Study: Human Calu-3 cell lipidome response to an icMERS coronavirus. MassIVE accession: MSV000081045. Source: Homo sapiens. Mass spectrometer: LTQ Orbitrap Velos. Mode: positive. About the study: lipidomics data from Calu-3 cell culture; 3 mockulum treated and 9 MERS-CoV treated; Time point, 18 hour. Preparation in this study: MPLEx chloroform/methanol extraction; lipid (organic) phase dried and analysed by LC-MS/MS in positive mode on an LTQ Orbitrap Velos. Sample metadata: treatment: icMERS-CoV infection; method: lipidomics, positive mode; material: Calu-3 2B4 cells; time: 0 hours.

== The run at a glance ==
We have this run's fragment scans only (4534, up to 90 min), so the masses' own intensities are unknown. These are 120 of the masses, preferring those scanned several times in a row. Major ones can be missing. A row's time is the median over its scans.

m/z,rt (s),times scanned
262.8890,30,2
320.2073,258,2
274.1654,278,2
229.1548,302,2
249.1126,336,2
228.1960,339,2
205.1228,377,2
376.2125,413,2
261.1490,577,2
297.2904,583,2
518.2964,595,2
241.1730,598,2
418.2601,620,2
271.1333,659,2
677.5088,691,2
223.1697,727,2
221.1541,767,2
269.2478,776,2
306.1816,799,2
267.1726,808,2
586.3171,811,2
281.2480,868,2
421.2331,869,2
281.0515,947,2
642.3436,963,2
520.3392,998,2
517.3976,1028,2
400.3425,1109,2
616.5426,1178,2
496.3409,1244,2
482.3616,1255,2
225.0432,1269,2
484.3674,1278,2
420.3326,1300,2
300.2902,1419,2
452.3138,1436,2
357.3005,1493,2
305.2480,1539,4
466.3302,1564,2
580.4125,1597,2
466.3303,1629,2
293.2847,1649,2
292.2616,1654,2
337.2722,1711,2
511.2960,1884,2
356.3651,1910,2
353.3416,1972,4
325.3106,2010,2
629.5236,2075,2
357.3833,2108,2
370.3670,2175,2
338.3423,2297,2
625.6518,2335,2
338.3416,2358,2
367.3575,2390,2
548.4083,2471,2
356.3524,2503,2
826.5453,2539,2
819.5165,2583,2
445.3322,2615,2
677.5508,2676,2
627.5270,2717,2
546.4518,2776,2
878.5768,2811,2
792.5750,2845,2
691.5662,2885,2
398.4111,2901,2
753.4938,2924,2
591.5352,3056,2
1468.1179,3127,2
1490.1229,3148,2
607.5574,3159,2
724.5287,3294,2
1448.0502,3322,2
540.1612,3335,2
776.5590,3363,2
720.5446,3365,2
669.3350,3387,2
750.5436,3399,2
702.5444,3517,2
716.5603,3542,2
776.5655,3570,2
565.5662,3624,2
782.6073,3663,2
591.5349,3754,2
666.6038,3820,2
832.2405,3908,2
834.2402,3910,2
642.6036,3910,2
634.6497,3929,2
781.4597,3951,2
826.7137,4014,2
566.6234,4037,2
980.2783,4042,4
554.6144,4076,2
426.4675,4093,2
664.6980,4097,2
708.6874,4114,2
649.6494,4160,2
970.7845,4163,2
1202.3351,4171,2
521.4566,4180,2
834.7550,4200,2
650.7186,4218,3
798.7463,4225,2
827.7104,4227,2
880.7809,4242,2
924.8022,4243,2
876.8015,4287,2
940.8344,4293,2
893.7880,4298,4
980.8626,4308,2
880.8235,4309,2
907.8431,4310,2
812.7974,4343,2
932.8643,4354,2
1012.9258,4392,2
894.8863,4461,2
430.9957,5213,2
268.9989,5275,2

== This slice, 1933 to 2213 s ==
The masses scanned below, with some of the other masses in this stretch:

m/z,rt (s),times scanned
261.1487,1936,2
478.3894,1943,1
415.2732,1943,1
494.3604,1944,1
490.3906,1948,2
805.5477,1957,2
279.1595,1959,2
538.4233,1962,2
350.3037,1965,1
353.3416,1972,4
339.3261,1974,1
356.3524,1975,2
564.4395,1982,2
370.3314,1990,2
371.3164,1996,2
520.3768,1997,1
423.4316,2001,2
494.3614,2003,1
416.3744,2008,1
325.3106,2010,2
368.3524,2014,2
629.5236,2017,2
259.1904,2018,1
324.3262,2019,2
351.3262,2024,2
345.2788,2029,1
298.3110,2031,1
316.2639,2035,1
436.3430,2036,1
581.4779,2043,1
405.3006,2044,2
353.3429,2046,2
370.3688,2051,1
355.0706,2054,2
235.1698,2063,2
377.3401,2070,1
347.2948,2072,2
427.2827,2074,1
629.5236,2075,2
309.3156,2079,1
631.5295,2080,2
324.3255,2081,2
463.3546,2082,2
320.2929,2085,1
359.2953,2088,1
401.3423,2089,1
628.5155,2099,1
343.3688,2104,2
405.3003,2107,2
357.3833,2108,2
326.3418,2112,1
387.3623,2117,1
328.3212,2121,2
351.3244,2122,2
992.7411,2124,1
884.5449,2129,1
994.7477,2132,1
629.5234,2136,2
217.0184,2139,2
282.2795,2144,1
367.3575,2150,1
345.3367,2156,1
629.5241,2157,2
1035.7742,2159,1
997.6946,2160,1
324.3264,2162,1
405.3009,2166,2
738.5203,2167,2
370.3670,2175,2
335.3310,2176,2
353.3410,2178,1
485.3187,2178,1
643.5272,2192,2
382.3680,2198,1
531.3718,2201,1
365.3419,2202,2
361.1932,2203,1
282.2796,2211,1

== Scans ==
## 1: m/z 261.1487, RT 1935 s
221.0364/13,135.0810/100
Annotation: Tentative composition C16H21O3+. A better scan would help confirm this. Estimated probability 0.80.
Assigned peaks:
- 135.0810 = C9H11O+

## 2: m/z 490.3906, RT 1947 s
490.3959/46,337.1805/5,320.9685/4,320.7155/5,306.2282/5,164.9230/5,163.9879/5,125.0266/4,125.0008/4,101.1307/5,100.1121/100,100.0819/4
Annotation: Tentative composition C30H52NO4+. Estimated probability 0.64.
Assigned peaks:
- 100.1121 = C6H14N+
- 490.3959 = C30H52NO4+ precursor

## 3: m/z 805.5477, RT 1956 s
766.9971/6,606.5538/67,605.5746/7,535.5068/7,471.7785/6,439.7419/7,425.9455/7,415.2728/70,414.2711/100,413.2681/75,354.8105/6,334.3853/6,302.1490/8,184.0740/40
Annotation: Tentative composition C43H79N2NaO8P+. This ion alone may not settle the call. Estimated probability 0.55.
Assigned peaks:
- 302.1490 = C12H26NNaO4P+
- 535.5068 = C33H68NaO3+
- 605.5746 = C40H74N2Na+

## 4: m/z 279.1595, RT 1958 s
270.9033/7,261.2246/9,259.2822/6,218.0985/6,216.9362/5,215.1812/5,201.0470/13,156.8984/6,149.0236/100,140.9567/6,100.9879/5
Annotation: Ion C16H23O4+, likely [M+H]+ of C16H22O4; structure open. Estimated probability 0.73. Class: Benzene and substituted derivatives.
Candidates for C16H22O4 [M+H]+, with the chance of each:
- Diisobutyl phthalate, CC(C)COC(=O)c1ccccc1C(=O)OCC(C)C (28%)
- Octyl hydrogen phthalate, CCCCCCCCOC(=O)c1ccccc1C(=O)O (6%)
- Dibutyl phthalate, CCCCOC(=O)c1ccccc1C(=O)OCCCC (6%)
- MEHP, CCCCC(CC)COC(=O)c1ccccc1C(=O)O (5%)
- not listed (55%)
Assigned peaks:
- 100.9879 = C3HO4+
- 149.0236 = C8H5O3+

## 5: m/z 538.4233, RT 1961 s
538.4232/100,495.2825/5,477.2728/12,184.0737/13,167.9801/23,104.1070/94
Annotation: Ion C28H61NO6P+, likely [M+H]+ of C28H60NO6P; structure open. Estimated probability 0.99.
Assigned peaks:
- 104.1070 = C5H14NO+
- 184.0737 = C5H15NO4P+
- 538.4232 = C28H61NO6P+ precursor

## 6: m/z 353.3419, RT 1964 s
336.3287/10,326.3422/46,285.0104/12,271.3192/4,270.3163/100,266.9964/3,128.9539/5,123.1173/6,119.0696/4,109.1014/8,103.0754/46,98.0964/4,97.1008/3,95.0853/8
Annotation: The ion is C23H45O2+. A better scan would help confirm this. Much of the strong signal is not assigned to this ion.

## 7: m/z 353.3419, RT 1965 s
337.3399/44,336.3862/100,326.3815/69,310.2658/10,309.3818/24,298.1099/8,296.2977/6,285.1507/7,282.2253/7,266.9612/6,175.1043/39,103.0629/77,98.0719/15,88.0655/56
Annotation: The ion is C23H45O2+. A better scan would help confirm this. Much of the strong signal is not assigned to this ion.

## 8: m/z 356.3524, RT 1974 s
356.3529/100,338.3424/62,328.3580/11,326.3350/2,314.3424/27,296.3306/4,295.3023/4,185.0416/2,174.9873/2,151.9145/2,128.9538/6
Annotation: The ion is C22H46NO2+. Estimated probability 0.98.
Assigned peaks:
- 296.3306 = C20H42N+
- 314.3424 = C20H44NO+
- 328.3580 = C21H46NO+
- 338.3424 = C22H44NO+
- 356.3529 = C22H46NO2+ precursor

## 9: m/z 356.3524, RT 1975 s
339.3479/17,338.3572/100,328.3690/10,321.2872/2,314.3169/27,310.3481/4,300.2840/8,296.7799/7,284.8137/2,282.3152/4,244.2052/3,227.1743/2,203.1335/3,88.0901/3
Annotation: The ion is C22H46NO2+. Much of the strong signal is not assigned to this ion.

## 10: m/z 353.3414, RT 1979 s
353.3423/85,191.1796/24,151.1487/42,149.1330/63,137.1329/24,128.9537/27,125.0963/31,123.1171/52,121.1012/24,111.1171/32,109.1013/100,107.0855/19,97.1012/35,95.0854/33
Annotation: Ion C23H45O2+, likely [M+H]+ of C23H44O2; structure open. Estimated probability 0.89.
Assigned peaks:
- 95.0854 = C7H11+
- 97.1012 = C7H13+
- 107.0855 = C8H11+
- 109.1013 = C8H13+
- 111.1171 = C8H15+
- 121.1012 = C9H13+
- 123.1171 = C9H15+
- 125.0963 = C8H13O+
- 137.1329 = C10H17+
- 149.1330 = C11H17+
- 151.1487 = C11H19+
- 191.1796 = C14H23+
- 353.3423 = C23H45O2+ precursor

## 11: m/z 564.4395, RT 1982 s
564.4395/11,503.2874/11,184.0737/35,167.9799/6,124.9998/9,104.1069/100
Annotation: A weak lead: LPC O-22:1, C30H62NO6P, [M+H]+. Estimated probability 0.91.
Assigned peaks:
- 104.1069 = C5H14NO+
- 124.9998 = C2H6O4P+
- 184.0737 = C5H15NO4P+
- 564.4395 = C30H63NO6P+ precursor

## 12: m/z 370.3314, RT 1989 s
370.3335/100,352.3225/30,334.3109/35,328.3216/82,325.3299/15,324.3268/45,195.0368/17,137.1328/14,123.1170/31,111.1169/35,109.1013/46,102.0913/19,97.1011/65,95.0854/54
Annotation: Ion C22H44NO3+, likely [M+H]+ of C22H43NO3; structure open. Estimated probability 0.94.
Assigned peaks:
- 95.0854 = C7H11+
- 97.1011 = C7H13+
- 102.0913 = C5H12NO+
- 109.1013 = C8H13+
- 111.1169 = C8H15+
- 123.1170 = C9H15+
- 137.1328 = C10H17+
- 324.3268 = C21H42NO+
- 328.3216 = C20H42NO2+
- 334.3109 = C22H40NO+
- 352.3225 = C22H42NO2+
- 370.3335 = C22H44NO3+ precursor

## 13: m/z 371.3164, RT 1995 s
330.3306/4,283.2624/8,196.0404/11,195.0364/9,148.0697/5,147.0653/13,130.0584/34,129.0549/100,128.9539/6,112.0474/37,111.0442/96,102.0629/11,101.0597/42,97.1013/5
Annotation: [M+H]+ of C22H42O4; best candidate, uncertain: Di(2-ethylhexyl) adipate, CCCCC(CC)COC(=O)CCCCC(=O)OCC(CC)CCCC. Estimated probability 0.70. Class: Fatty Acyls.
Candidates for C22H42O4 [M+H]+, with the chance of each:
- Di(2-ethylhexyl) adipate, CCCCC(CC)COC(=O)CCCCC(=O)OCC(CC)CCCC (70%)
- Dioctyl adipate, CCCCCCCCOC(=O)CCCCC(=O)OCCCCCCCC (8%)
- not listed (22%)
Assigned peaks:
- 97.1013 = C7H13+
- 101.0597 = C5H9O2+
- 111.0442 = C6H7O2+
- 129.0549 = C6H9O3+
- 147.0653 = C6H11O4+

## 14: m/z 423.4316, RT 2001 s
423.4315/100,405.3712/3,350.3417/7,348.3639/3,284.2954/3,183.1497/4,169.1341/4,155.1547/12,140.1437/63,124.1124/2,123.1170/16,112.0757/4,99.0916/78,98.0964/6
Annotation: Tentatively N-(2,2,6,6-tetramethylpiperidin-4-yl)octadecanamide, CCCCCCCCCCCCCCCCCC(=O)NC1CC(C)(C)NC(C)(C)C1 or a related isomer (C27H54N2O, [M+H]+). Estimated probability 0.65.
Assigned peaks:
- 98.0964 = C6H12N+
- 99.0916 = C5H11N2+
- 112.0757 = C6H10NO+
- 123.1170 = C9H15+
- 140.1437 = C9H18N+
- 155.1547 = C9H19N2+
- 169.1341 = C9H17N2O+
- 183.1497 = C10H19N2O+
- 284.2954 = C18H38NO+
- 350.3417 = C23H44NO+
- 423.4315 = C27H55N2O+ precursor

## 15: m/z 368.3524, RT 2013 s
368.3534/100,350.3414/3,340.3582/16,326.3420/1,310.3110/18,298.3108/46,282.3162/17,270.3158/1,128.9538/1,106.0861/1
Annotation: The ion is C23H46NO2+. Estimated probability 0.99.
Assigned peaks:
- 282.3162 = C19H40N+
- 298.3108 = C19H40NO+
- 310.3110 = C20H40NO+
- 340.3582 = C22H46NO+
- 350.3414 = C23H44NO+
- 368.3534 = C23H46NO2+ precursor

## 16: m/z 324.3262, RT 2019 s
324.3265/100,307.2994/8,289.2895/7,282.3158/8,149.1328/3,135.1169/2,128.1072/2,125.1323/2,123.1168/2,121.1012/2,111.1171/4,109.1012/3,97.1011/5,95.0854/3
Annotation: A weak lead: FA 21:1 amide, C21H41NO, [M+H]+. Estimated probability 0.66.
Assigned peaks:
- 95.0854 = C7H11+
- 97.1011 = C7H13+
- 109.1012 = C8H13+
- 111.1171 = C8H15+
- 121.1012 = C9H13+
- 123.1168 = C9H15+
- 125.1323 = C9H17+
- 128.1072 = C7H14NO+
- 135.1169 = C10H15+
- 149.1328 = C11H17+
- 282.3158 = C19H40N+
- 289.2895 = C21H37+
- 307.2994 = C21H39O+
- 324.3265 = C21H42NO+ precursor

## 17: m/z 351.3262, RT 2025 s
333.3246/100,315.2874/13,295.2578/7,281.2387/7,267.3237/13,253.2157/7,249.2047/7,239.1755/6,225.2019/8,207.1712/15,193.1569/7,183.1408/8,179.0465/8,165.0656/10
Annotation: Tentative composition C23H43O2+. A better scan would help confirm this. Much of the strong signal is not assigned to this ion.

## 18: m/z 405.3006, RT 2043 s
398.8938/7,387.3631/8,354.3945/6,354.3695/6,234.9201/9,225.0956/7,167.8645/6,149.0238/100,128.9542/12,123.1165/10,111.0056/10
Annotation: Tentative composition C25H41O4+. A better scan would help confirm this. Estimated probability 0.71.
Assigned peaks:
- 123.1165 = C9H15+
- 149.0238 = C8H5O3+

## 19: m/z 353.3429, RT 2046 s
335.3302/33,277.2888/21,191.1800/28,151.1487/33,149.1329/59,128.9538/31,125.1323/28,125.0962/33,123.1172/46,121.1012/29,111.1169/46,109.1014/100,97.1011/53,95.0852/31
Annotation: Ion C23H45O2+, likely [M+H]+ of C23H44O2; structure open. Estimated probability 0.88.
Assigned peaks:
- 95.0852 = C7H11+
- 97.1011 = C7H13+
- 109.1014 = C8H13+
- 111.1169 = C8H15+
- 121.1012 = C9H13+
- 123.1172 = C9H15+
- 125.0962 = C8H13O+
- 125.1323 = C9H17+
- 149.1329 = C11H17+
- 151.1487 = C11H19+
- 191.1800 = C14H23+
- 277.2888 = C20H37+
- 335.3302 = C23H43O+

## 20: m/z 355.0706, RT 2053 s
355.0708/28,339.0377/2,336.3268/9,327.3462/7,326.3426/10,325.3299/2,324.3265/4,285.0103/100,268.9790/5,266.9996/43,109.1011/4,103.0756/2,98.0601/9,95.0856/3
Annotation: Reads as siloxane background ion. Estimated probability 0.95.

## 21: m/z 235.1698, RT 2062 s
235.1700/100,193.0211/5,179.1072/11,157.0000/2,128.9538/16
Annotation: Tentative composition C15H23O2+.

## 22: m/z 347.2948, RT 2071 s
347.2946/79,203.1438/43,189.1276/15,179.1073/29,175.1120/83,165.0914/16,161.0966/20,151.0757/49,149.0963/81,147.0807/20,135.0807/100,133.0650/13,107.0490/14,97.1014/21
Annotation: The ion is C23H39O2+. Estimated probability 0.93.
Assigned peaks:
- 97.1014 = C7H13+
- 107.0490 = C7H7O+
- 133.0650 = C9H9O+
- 135.0807 = C9H11O+
- 147.0807 = C10H11O+
- 149.0963 = C10H13O+
- 151.0757 = C9H11O2+
- 161.0966 = C11H13O+
- 165.0914 = C10H13O2+
- 175.1120 = C12H15O+
- 179.1073 = C11H15O2+
- 189.1276 = C13H17O+
- 203.1438 = C14H19O+
- 347.2946 = C23H39O2+ precursor

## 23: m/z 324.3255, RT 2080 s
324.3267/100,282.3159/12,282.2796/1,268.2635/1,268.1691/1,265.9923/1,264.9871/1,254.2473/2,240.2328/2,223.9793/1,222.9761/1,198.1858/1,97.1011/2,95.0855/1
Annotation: The ion is C21H42NO+. Estimated probability 0.98.
Assigned peaks:
- 95.0855 = C7H11+
- 97.1011 = C7H13+
- 198.1858 = C12H24NO+
- 240.2328 = C15H30NO+
- 254.2473 = C16H32NO+
- 268.2635 = C17H34NO+
- 282.2796 = C18H36NO+
- 282.3159 = C19H40N+
- 324.3267 = C21H42NO+ precursor

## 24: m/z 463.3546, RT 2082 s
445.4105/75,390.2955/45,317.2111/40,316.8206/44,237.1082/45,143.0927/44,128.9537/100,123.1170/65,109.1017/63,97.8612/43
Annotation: Tentative composition C27H47N2O4+. A better scan would help confirm this.

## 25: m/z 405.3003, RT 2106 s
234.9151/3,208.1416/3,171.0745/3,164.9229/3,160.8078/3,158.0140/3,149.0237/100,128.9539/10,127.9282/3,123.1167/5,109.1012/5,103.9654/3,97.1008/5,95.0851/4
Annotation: Tentative composition C25H41O4+. Estimated probability 0.69. Class: Benzene and substituted derivatives.
Assigned peaks:
- 97.1008 = C7H13+
- 109.1012 = C8H13+
- 123.1167 = C9H15+
- 149.0237 = C8H5O3+

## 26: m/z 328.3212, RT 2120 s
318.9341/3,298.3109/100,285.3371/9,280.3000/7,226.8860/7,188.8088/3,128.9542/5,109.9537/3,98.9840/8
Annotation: Tentative composition C20H42NO2+. Estimated probability 0.75.
Assigned peaks:
- 280.3000 = C19H38N+
- 298.3109 = C19H40NO+

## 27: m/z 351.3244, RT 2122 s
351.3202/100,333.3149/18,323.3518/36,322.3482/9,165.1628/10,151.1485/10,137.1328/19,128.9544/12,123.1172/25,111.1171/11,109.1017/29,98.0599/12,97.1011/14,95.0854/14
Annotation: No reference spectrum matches. No confident formula. Precursor loses H2O to 333.3149. Fragments with one fitting formula: 151.1485 C11H19+, 137.1328 C10H17+, 123.1172 C9H15+, 111.1171 C8H15+, 109.1017 C8H13+, 97.1011 C7H13+, 95.0854 C7H11+.

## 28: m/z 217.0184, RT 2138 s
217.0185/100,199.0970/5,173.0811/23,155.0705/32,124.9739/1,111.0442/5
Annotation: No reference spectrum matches. No confident formula. Fragments with one fitting formula: 111.0442 C6H7O2+.

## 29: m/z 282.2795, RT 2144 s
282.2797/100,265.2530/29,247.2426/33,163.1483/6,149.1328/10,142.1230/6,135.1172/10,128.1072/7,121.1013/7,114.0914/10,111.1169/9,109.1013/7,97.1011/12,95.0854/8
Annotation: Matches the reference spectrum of FA 18:1 amide: C18H35NO, ion [M+H]+. The chain is known only by its carbons and double bonds. (fatty acid amide).
Assigned peaks:
- 95.0854 = C7H11+
- 97.1011 = C7H13+
- 109.1013 = C8H13+
- 111.1169 = C8H15+
- 114.0914 = C6H12NO+
- 121.1013 = C9H13+
- 128.1072 = C7H14NO+
- 135.1172 = C10H15+
- 142.1230 = C8H16NO+
- 149.1328 = C11H17+
- 247.2426 = C18H31+
- 265.2530 = C18H33O+
- 282.2797 = C18H36NO+ precursor

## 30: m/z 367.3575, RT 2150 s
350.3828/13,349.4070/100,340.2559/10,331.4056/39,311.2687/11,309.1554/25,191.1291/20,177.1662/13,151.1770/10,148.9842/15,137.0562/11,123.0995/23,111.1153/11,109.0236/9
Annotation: Tentative composition C24H47O2+.

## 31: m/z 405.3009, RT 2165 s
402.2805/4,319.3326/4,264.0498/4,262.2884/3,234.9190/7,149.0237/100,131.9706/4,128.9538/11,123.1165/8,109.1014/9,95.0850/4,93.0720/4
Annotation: Tentative composition C25H41O4+. Estimated probability 0.69. Class: Benzene and substituted derivatives.
Assigned peaks:
- 109.1014 = C8H13+
- 123.1165 = C9H15+
- 149.0237 = C8H5O3+

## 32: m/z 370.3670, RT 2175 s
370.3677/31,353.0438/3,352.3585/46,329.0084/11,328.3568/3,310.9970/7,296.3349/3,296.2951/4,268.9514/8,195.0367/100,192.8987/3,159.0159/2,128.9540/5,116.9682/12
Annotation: Tentative composition C23H48NO2+. A better scan would help confirm this. Much of the strong signal is not assigned to this ion.

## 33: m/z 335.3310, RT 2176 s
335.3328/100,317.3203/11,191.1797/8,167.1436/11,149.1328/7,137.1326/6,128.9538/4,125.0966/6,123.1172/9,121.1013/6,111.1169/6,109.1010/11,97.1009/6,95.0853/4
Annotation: The ion is C23H43O+. Estimated probability 1.00.
Assigned peaks:
- 95.0853 = C7H11+
- 97.1009 = C7H13+
- 109.1010 = C8H13+
- 111.1169 = C8H15+
- 121.1013 = C9H13+
- 123.1172 = C9H15+
- 125.0966 = C8H13O+
- 137.1326 = C10H17+
- 149.1328 = C11H17+
- 167.1436 = C11H19O+
- 191.1797 = C14H23+
- 317.3203 = C23H41+
- 335.3328 = C23H43O+ precursor

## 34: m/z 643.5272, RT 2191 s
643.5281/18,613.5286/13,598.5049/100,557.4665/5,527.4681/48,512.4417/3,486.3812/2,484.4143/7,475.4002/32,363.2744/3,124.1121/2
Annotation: Reads as inorganic or metal-containing ion. A better scan would help confirm this. Estimated probability 0.78.

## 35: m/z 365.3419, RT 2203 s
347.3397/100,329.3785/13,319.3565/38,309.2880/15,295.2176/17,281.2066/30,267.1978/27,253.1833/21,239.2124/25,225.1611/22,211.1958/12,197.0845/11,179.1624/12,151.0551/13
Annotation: The ion is C24H45O2+. A better scan would help confirm this. Much of the strong signal is not assigned to this ion.

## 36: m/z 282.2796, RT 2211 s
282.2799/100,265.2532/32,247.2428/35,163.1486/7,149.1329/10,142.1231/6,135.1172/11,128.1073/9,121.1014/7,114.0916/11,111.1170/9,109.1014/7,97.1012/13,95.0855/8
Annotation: [M+H]+ of FA 18:1 amide, C18H35NO; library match, given at the level the spectrum supports. Class: fatty acid amide.
Assigned peaks:
- 95.0855 = C7H11+
- 97.1012 = C7H13+
- 109.1014 = C8H13+
- 111.1170 = C8H15+
- 114.0916 = C6H12NO+
- 121.1014 = C9H13+
- 128.1073 = C7H14NO+
- 135.1172 = C10H15+
- 142.1231 = C8H16NO+
- 149.1329 = C11H17+
- 247.2428 = C18H31+
- 265.2532 = C18H33O+
- 282.2799 = C18H36NO+ precursor

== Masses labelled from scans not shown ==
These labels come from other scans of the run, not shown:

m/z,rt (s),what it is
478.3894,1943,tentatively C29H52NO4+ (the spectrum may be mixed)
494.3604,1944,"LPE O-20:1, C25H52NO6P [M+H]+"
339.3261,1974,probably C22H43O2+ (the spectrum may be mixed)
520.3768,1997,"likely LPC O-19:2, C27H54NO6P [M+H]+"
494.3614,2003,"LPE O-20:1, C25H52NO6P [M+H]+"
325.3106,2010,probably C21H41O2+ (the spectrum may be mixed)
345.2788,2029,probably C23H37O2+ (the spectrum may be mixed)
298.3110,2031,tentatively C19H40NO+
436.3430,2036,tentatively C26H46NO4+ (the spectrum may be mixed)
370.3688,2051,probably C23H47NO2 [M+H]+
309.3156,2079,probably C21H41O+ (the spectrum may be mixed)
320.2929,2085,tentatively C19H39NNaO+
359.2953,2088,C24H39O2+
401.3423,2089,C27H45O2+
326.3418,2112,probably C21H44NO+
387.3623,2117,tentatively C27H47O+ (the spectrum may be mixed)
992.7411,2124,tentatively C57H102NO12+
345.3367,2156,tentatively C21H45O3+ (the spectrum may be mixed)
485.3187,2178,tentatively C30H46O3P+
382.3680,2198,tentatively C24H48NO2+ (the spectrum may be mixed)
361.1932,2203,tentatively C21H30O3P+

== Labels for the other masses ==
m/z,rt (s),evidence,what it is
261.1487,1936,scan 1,tentatively C16H21O3+
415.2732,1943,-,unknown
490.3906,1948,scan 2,tentatively C30H52NO4+
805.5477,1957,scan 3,tentatively C43H79N2NaO8P+
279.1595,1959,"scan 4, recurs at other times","probably C16H22O4 [M+H]+ (perhaps background, or a peak's tail)"
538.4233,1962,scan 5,probably C28H60NO6P [M+H]+
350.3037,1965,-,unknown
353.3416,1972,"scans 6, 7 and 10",probably C23H44O2 [M+H]+
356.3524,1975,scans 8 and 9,C22H46NO2+
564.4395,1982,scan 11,"tentatively LPC O-22:1, C30H62NO6P [M+H]+"
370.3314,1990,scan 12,probably C22H43NO3 [M+H]+
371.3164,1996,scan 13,"tentatively Di(2-ethylhexyl) adipate, C22H42O4 [M+H]+, usually a lab contaminant"
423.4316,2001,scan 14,"tentatively N-(2,2,6,6-tetramethylpiperidin-4-yl)octadecanamide or an isomer, C27H54N2O [M+H]+, usually a lab contaminant"
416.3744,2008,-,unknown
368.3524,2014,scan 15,C23H46NO2+
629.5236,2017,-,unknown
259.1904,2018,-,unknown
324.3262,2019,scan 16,"tentatively FA 21:1 amide, C21H41NO [M+H]+, usually a lab contaminant"
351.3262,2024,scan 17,tentatively C23H43O2+ (the spectrum may be mixed)
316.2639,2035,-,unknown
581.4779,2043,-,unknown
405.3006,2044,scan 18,tentatively C25H41O4+
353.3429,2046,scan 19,probably C23H44O2 [M+H]+
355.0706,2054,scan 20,probably a siloxane background ion
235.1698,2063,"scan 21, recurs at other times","tentatively C15H23O2+ (perhaps background, or a peak's tail)"
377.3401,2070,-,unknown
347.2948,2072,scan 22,C23H39O2+
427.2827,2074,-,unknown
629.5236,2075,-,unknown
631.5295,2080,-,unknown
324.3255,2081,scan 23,C21H42NO+
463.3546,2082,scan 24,tentatively C27H47N2O4+
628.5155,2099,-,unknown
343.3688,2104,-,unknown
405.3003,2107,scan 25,tentatively C25H41O4+
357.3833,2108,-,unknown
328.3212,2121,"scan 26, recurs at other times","tentatively C20H42NO2+ (perhaps background, or a peak's tail)"
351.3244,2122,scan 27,unknown
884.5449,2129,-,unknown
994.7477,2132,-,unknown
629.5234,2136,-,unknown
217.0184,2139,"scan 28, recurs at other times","unknown (perhaps background, or a peak's tail)"
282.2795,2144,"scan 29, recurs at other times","putatively FA 18:1 amide, C18H35NO [M+H]+, usually a lab contaminant (perhaps background, or a peak's tail)"
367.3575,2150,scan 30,tentatively C24H47O2+
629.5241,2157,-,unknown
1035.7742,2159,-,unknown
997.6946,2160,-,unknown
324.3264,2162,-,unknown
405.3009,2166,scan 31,tentatively C25H41O4+
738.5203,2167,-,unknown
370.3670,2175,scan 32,tentatively C23H48NO2+ (the spectrum may be mixed)
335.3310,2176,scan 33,C23H43O+
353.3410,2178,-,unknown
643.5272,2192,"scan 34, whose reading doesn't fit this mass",unknown
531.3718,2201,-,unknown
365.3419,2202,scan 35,probably C24H45O2+ (the spectrum may be mixed)
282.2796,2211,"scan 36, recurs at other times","putatively FA 18:1 amide, C18H35NO [M+H]+, usually a lab contaminant (perhaps background, or a peak's tail)"